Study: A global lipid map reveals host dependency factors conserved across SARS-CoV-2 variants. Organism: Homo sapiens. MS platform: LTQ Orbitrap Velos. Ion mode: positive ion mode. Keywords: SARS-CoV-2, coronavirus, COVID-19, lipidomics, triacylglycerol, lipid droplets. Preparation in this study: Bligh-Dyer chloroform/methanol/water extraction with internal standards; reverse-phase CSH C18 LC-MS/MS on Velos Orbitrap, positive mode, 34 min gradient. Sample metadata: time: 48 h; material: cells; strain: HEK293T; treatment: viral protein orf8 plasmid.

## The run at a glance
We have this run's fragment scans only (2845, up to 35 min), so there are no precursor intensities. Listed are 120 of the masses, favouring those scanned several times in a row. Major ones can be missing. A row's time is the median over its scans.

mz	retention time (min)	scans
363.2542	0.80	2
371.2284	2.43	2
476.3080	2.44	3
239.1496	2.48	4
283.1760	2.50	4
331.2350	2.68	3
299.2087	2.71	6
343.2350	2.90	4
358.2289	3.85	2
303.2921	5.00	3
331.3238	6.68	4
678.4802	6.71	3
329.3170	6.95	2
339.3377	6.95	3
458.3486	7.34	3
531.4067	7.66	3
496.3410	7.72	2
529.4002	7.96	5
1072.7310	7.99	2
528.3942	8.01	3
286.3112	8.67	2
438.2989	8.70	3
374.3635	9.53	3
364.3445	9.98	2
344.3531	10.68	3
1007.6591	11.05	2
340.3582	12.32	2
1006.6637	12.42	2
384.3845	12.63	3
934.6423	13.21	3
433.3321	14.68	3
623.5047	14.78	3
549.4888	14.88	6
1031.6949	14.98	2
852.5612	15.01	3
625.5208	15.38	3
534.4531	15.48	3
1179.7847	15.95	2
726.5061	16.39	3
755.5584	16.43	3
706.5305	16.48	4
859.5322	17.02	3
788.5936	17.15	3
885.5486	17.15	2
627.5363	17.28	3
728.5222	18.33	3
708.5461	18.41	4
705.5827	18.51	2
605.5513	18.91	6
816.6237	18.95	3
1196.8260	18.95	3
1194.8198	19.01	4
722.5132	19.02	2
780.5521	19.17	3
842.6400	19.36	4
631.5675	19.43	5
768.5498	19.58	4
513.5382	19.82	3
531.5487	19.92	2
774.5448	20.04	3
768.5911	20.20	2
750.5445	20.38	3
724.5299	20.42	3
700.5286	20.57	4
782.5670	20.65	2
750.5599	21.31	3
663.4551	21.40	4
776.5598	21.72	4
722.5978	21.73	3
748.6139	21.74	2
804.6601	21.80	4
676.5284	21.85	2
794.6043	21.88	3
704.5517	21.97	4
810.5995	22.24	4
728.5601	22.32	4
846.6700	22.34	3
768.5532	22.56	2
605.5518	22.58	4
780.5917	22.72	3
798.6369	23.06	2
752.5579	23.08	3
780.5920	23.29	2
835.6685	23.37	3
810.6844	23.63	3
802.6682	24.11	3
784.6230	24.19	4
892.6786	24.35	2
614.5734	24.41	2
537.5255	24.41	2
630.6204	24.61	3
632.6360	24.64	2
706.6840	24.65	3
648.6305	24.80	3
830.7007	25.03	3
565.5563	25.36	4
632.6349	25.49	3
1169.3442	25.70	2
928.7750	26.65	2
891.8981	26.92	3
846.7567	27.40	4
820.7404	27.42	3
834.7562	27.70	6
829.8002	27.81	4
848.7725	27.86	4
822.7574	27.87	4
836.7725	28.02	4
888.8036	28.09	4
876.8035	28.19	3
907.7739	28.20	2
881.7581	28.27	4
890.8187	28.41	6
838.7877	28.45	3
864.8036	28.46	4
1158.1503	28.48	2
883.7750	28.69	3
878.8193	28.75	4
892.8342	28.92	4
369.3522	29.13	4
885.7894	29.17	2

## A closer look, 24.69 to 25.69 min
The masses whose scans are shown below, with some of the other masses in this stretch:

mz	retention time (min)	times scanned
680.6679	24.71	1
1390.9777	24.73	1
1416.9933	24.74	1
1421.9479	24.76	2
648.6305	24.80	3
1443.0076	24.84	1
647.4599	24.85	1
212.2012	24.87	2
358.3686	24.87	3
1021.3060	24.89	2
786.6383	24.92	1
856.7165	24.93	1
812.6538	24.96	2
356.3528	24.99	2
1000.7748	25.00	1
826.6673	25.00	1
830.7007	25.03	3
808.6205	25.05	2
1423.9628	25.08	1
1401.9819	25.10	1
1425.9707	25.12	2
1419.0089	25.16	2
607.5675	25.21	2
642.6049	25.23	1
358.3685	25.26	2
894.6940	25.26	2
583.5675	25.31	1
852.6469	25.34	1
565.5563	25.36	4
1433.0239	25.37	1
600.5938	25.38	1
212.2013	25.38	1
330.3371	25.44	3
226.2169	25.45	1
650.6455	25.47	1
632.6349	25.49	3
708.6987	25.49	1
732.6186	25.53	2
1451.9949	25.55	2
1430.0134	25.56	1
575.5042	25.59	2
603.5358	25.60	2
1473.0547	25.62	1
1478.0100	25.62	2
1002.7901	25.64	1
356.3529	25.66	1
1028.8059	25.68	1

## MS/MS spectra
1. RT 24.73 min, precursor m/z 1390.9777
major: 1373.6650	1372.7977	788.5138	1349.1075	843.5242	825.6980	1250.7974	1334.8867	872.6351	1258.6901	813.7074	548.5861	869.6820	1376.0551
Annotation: Ion formula probably C75H142NO17P2+. A better scan would help confirm this.

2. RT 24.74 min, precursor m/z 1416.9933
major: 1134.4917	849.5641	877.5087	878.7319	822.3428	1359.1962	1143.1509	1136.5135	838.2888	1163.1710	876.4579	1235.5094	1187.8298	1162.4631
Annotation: Ion formula probably C77H144NO17P2+. Much of the strong signal is not assigned to this ion.

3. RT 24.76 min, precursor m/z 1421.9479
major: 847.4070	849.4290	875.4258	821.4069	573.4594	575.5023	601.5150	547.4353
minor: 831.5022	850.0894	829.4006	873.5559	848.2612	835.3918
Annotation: Ion formula probably C77H140NaO17P2+. Another ion of the same compound would help confirm this. Much of the strong signal is not assigned to this ion.

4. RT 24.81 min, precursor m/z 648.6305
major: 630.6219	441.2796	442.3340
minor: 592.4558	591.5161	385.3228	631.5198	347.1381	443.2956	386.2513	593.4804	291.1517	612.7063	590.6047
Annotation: C42H82NO3+; most likely C42H81NO3 as [M+H]+. No structure assigned. A better scan would help confirm this.
Peak assignments: 630.6219 C42H80NO2+

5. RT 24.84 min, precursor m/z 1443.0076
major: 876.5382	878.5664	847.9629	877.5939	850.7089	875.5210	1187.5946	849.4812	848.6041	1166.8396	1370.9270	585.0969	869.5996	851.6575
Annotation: Ion formula probably C79H146NO17P2+. Much of the strong signal is not assigned to this ion.

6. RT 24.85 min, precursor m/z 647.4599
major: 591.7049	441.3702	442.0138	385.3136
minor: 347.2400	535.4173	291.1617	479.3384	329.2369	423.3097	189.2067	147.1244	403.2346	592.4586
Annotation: Ion formula C42H64O3P+; adduct and structure open. A better scan would help confirm this.

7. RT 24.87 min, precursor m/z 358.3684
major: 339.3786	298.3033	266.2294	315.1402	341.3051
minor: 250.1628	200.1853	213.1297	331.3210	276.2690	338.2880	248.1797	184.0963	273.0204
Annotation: Ion formula probably C22H48NO2+. Much of the strong signal is not assigned to this ion.

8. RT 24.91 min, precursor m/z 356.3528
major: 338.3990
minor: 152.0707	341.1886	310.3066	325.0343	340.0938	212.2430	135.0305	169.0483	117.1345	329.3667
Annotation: Ion formula probably C22H46NO2+. Much of the strong signal is not assigned to this ion.

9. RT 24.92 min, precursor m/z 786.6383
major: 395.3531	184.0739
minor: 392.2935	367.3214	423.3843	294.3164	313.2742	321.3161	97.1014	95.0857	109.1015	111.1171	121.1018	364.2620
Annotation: A weak lead: PE O-40:2, C45H88NO7P, [M+H]+.
Peak assignments: 423.3843 C27H51O3+; 395.3531 C25H47O3+; 392.2935 C20H43NO4P+; 367.3214 C23H43O3+; 321.3161 C22H41O+; 313.2742 C19H37O3+; 294.3164 C20H40N+; 184.0739 C5H15NO4P+; 97.1014 C7H13+

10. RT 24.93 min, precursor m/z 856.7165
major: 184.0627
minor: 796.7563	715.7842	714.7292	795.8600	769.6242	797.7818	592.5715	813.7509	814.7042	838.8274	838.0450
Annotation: Ion formula probably C50H99NO7P+. A better scan would help confirm this. Much of the strong signal is not assigned to this ion.

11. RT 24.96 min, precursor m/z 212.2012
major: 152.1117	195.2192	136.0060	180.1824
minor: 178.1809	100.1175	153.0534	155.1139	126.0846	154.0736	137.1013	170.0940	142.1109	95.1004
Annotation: Ion formula probably C13H26NO+. Much of the strong signal is not assigned to this ion.

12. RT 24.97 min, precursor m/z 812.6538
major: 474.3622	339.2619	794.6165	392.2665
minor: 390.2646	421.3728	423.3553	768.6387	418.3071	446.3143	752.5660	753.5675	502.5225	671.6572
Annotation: Ion formula C47H91NO7P+; adduct and structure open. A better scan would help confirm this. Much of the strong signal is not assigned to this ion.

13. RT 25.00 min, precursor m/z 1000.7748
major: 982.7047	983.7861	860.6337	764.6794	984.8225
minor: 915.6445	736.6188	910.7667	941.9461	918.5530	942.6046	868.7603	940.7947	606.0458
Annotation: Ion formula probably C60H107NO8P+. A better scan would help confirm this.

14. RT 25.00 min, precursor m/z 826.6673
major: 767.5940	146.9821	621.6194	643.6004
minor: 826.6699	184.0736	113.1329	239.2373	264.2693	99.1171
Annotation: C46H94NNaO7P+; most likely C46H94NO7P as [M+Na]+. No structure assigned.
Peak assignments: 826.6699 C46H94NNaO7P+ precursor; 767.5940 C43H85NaO7P+; 643.6004 C41H80NaO3+; 621.6194 C41H81O3+; 146.9821 C2H5NaO4P+

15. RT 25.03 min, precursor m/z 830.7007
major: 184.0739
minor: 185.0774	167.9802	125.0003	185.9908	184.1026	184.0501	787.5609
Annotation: ether phosphatidylcholine; PC O-40:1; C48H96NO7P; [M+H]+.
Peak assignments: 184.0739 C5H15NO4P+

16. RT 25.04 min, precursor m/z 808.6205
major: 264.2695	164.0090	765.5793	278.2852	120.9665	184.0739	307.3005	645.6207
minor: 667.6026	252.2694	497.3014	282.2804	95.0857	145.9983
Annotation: Ion formula probably C47H87NO7P+. A better scan would help confirm this.
Peak assignments: 765.5793 C45H82O7P+; 667.6026 C45H79O3+; 645.6207 C43H81O3+; 307.3005 C21H39O+; 282.2804 C18H36NO+; 278.2852 C19H36N+; 264.2695 C18H34N+; 252.2694 C17H34N+; 184.0739 C5H15NO4P+; 95.0857 C7H11+

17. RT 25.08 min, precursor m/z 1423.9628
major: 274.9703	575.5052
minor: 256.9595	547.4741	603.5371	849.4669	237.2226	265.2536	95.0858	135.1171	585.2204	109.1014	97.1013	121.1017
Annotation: A weak lead: CL 68:4, C77H142O17P2, [M+Na]+.
Peak assignments: 274.9703 C3H10NaO9P2+; 265.2536 C18H33O+; 256.9595 C3H8NaO8P2+; 237.2226 C16H29O+; 135.1171 C10H15+; 95.0858 C7H11+

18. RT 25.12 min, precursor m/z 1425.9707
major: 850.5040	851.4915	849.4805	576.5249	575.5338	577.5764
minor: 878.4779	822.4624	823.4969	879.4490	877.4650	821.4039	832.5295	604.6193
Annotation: Ion formula probably C77H142NaO17P2+. The selected precursor is its M+2 isotope peak.

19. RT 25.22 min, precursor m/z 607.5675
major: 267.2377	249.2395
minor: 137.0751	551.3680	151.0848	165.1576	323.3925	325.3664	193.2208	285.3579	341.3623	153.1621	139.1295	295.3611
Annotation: Ion formula C39H75O4+; adduct and structure open. A better scan would help confirm this. Much of the strong signal is not assigned to this ion.

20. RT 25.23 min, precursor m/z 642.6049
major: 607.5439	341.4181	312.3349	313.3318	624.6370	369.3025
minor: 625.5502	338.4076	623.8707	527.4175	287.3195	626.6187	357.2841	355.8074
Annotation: Ion formula probably C39H80NO5+. Much of the strong signal is not assigned to this ion.

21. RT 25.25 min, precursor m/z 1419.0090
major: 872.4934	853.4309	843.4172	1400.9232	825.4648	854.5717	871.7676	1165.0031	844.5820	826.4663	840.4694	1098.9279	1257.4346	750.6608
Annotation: Comes out with scan 17, and the two masses fit one molecule, C77H142O17P2, as [M+Na]+ there and [M+NH4]+ here. That would make the ion C77H146NO17P2+.

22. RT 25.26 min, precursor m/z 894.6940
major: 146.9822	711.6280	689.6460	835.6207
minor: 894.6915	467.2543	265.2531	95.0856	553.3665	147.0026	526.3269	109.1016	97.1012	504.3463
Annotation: A weak lead: PC 42:1, C50H98NO8P, [M+Na]+. Another ion of the same compound would help confirm this.
Peak assignments: 894.6915 C50H98NNaO8P+ precursor; 835.6207 C47H89NaO8P+; 689.6460 C45H85O4+; 467.2543 C23H41NaO6P+; 146.9822 C2H5NaO4P+

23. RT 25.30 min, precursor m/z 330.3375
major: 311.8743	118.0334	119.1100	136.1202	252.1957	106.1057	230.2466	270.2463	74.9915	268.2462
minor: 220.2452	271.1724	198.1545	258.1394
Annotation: Ion formula probably C20H44NO2+. Much of the strong signal is not assigned to this ion.

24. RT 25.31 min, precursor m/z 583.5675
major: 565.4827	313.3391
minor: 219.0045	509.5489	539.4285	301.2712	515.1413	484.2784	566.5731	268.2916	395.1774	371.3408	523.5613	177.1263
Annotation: Ion formula C37H75O4+; adduct and structure open. A better scan would help confirm this. Much of the strong signal is not assigned to this ion.

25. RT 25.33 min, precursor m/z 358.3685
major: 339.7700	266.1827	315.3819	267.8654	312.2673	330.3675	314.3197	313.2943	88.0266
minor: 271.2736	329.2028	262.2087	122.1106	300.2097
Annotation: Ion formula probably C22H48NO2+.

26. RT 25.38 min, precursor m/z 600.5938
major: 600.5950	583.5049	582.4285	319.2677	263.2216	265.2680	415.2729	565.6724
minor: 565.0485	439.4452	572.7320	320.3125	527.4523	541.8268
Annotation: Ion formula probably C37H78NO4+. A better scan would help confirm this.

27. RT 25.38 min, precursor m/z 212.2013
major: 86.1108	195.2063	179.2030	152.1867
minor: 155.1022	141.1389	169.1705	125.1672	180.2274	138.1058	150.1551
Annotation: Ion formula probably C13H26NO+. Much of the strong signal is not assigned to this ion.

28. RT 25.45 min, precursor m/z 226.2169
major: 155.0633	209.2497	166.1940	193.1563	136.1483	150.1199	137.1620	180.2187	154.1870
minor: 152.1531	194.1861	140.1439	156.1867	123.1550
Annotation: Ion formula probably C14H28NO+. Another ion of the same compound would help confirm this. Much of the strong signal is not assigned to this ion.

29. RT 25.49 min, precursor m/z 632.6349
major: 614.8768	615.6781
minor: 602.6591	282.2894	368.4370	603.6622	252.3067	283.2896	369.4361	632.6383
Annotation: Ion formula C42H82NO2+; adduct and structure open. A better scan would help confirm this. Much of the strong signal is not assigned to this ion.

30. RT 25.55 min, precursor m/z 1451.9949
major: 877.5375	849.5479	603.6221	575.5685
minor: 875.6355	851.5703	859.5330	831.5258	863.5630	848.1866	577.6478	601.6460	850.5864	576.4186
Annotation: Ion formula probably C79H146NaO17P2+. A better scan would help confirm this. Much of the strong signal is not assigned to this ion.

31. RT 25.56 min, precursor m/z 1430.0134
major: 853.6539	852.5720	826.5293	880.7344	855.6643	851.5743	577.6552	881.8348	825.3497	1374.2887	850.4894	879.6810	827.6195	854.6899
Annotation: Ion formula probably C79H147O17P2+. Another ion of the same compound would help confirm this. Much of the strong signal is not assigned to this ion.

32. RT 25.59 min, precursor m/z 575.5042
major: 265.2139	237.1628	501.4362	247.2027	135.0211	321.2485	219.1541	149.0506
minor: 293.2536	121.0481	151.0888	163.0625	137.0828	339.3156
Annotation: Ion formula probably C37H67O4+. A better scan would help confirm this.

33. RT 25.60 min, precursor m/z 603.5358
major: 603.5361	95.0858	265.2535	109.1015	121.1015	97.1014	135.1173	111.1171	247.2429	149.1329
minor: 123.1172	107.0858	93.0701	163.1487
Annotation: Ion formula C39H71O4+; adduct and structure open.
Peak assignments: 603.5361 C39H71O4+ precursor; 265.2535 C18H33O+; 247.2429 C18H31+; 163.1487 C12H19+; 149.1329 C11H17+; 135.1173 C10H15+; 123.1172 C9H15+; 121.1015 C9H13+; 111.1171 C8H15+; 109.1015 C8H13+; 107.0858 C8H11+; 97.1014 C7H13+; 95.0858 C7H11+; 93.0701 C7H9+

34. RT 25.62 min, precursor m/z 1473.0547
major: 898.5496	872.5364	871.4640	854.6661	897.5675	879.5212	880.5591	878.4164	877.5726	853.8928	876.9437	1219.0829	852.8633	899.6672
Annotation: Ion formula probably C81H152NO17P2+. A better scan would help confirm this. Much of the strong signal is not assigned to this ion.

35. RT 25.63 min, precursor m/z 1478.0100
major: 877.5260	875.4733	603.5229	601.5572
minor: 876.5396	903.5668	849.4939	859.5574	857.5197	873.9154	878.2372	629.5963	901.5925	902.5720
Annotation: Ion formula probably C81H148NaO17P2+. A better scan would help confirm this. Much of the strong signal is not assigned to this ion.

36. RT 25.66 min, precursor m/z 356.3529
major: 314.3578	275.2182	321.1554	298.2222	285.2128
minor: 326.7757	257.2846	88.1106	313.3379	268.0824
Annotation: Ion formula C22H46NO2+; adduct and structure open. Much of the strong signal is not assigned to this ion.

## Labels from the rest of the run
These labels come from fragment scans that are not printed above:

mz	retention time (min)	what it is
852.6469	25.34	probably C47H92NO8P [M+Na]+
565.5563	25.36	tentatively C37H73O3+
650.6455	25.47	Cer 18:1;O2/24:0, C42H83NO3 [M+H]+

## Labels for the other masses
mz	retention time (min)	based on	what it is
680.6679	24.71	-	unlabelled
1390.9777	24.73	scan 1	tentatively C75H142NO17P2+
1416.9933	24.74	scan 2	tentatively C77H144NO17P2+ (the spectrum may be mixed)
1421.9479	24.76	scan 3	tentatively C77H140NaO17P2+ (the spectrum may be mixed)
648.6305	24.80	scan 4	probably C42H81NO3 [M+H]+
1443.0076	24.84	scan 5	tentatively C79H146NO17P2+ (the spectrum may be mixed)
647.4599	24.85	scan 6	probably C42H64O3P+
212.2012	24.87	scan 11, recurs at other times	tentatively C13H26NO+ (the spectrum may be mixed) (perhaps background, or a peak's tail)
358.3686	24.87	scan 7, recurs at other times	tentatively C22H48NO2+ (the spectrum may be mixed) (perhaps background, or a peak's tail)
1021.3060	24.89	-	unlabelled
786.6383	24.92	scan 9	tentatively PE O-40:2, C45H88NO7P [M+H]+
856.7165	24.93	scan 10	tentatively C50H99NO7P+ (the spectrum may be mixed)
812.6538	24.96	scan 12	probably C47H91NO7P+ (the spectrum may be mixed)
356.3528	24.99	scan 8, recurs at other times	tentatively C22H46NO2+ (the spectrum may be mixed) (perhaps background, or a peak's tail)
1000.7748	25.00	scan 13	tentatively C60H107NO8P+
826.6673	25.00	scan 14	probably C46H94NO7P [M+Na]+
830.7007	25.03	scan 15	PC O-40:1, C48H96NO7P [M+H]+
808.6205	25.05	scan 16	tentatively C47H87NO7P+
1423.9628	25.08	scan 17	tentatively CL 68:4, C77H142O17P2 [M+Na]+
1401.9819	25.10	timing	probably [M+H]+ of the molecule that gives 1423.9628 (tentatively CL 68:4)
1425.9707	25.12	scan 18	perhaps an isotope peak of C77H142NaO17P2+
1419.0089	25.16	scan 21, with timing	probably [M+NH4]+ of the molecule that gives 1423.9628 (tentatively CL 68:4)
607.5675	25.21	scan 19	probably C39H75O4+ (the spectrum may be mixed)
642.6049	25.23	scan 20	tentatively C39H80NO5+ (the spectrum may be mixed)
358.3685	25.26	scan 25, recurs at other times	tentatively C22H48NO2+ (perhaps background, or a peak's tail)
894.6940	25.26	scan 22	tentatively PC 42:1, C50H98NO8P [M+Na]+
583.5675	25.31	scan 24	probably C37H75O4+ (the spectrum may be mixed)
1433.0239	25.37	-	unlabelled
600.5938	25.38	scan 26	tentatively C37H78NO4+
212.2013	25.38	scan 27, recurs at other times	tentatively C13H26NO+ (the spectrum may be mixed) (perhaps background, or a peak's tail)
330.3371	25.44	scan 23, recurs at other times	tentatively C20H44NO2+ (the spectrum may be mixed) (perhaps background, or a peak's tail)
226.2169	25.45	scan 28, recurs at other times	tentatively C14H28NO+ (the spectrum may be mixed) (perhaps background, or a peak's tail)
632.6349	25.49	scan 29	probably C42H82NO2+ (the spectrum may be mixed)
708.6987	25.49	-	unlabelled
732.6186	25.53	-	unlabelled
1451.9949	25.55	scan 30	tentatively C79H146NaO17P2+ (the spectrum may be mixed)
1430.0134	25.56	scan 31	tentatively C79H147O17P2+ (the spectrum may be mixed)
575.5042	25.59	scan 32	tentatively C37H67O4+
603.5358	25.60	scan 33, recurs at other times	C39H71O4+ (perhaps background, or a peak's tail)
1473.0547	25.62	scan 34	tentatively C81H152NO17P2+ (the spectrum may be mixed)
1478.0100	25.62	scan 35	tentatively C81H148NaO17P2+ (the spectrum may be mixed)
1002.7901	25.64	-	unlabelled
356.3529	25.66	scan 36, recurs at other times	probably C22H46NO2+ (the spectrum may be mixed) (perhaps background, or a peak's tail)
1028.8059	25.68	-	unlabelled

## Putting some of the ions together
- At 25.08 min, 3 masses probably come from one molecule, tentatively CL 68:4 (C77H142O17P2): 1423.9628 [M+Na]+, 1401.9819 [M+H]+ and 1419.0089 [M+NH4]+.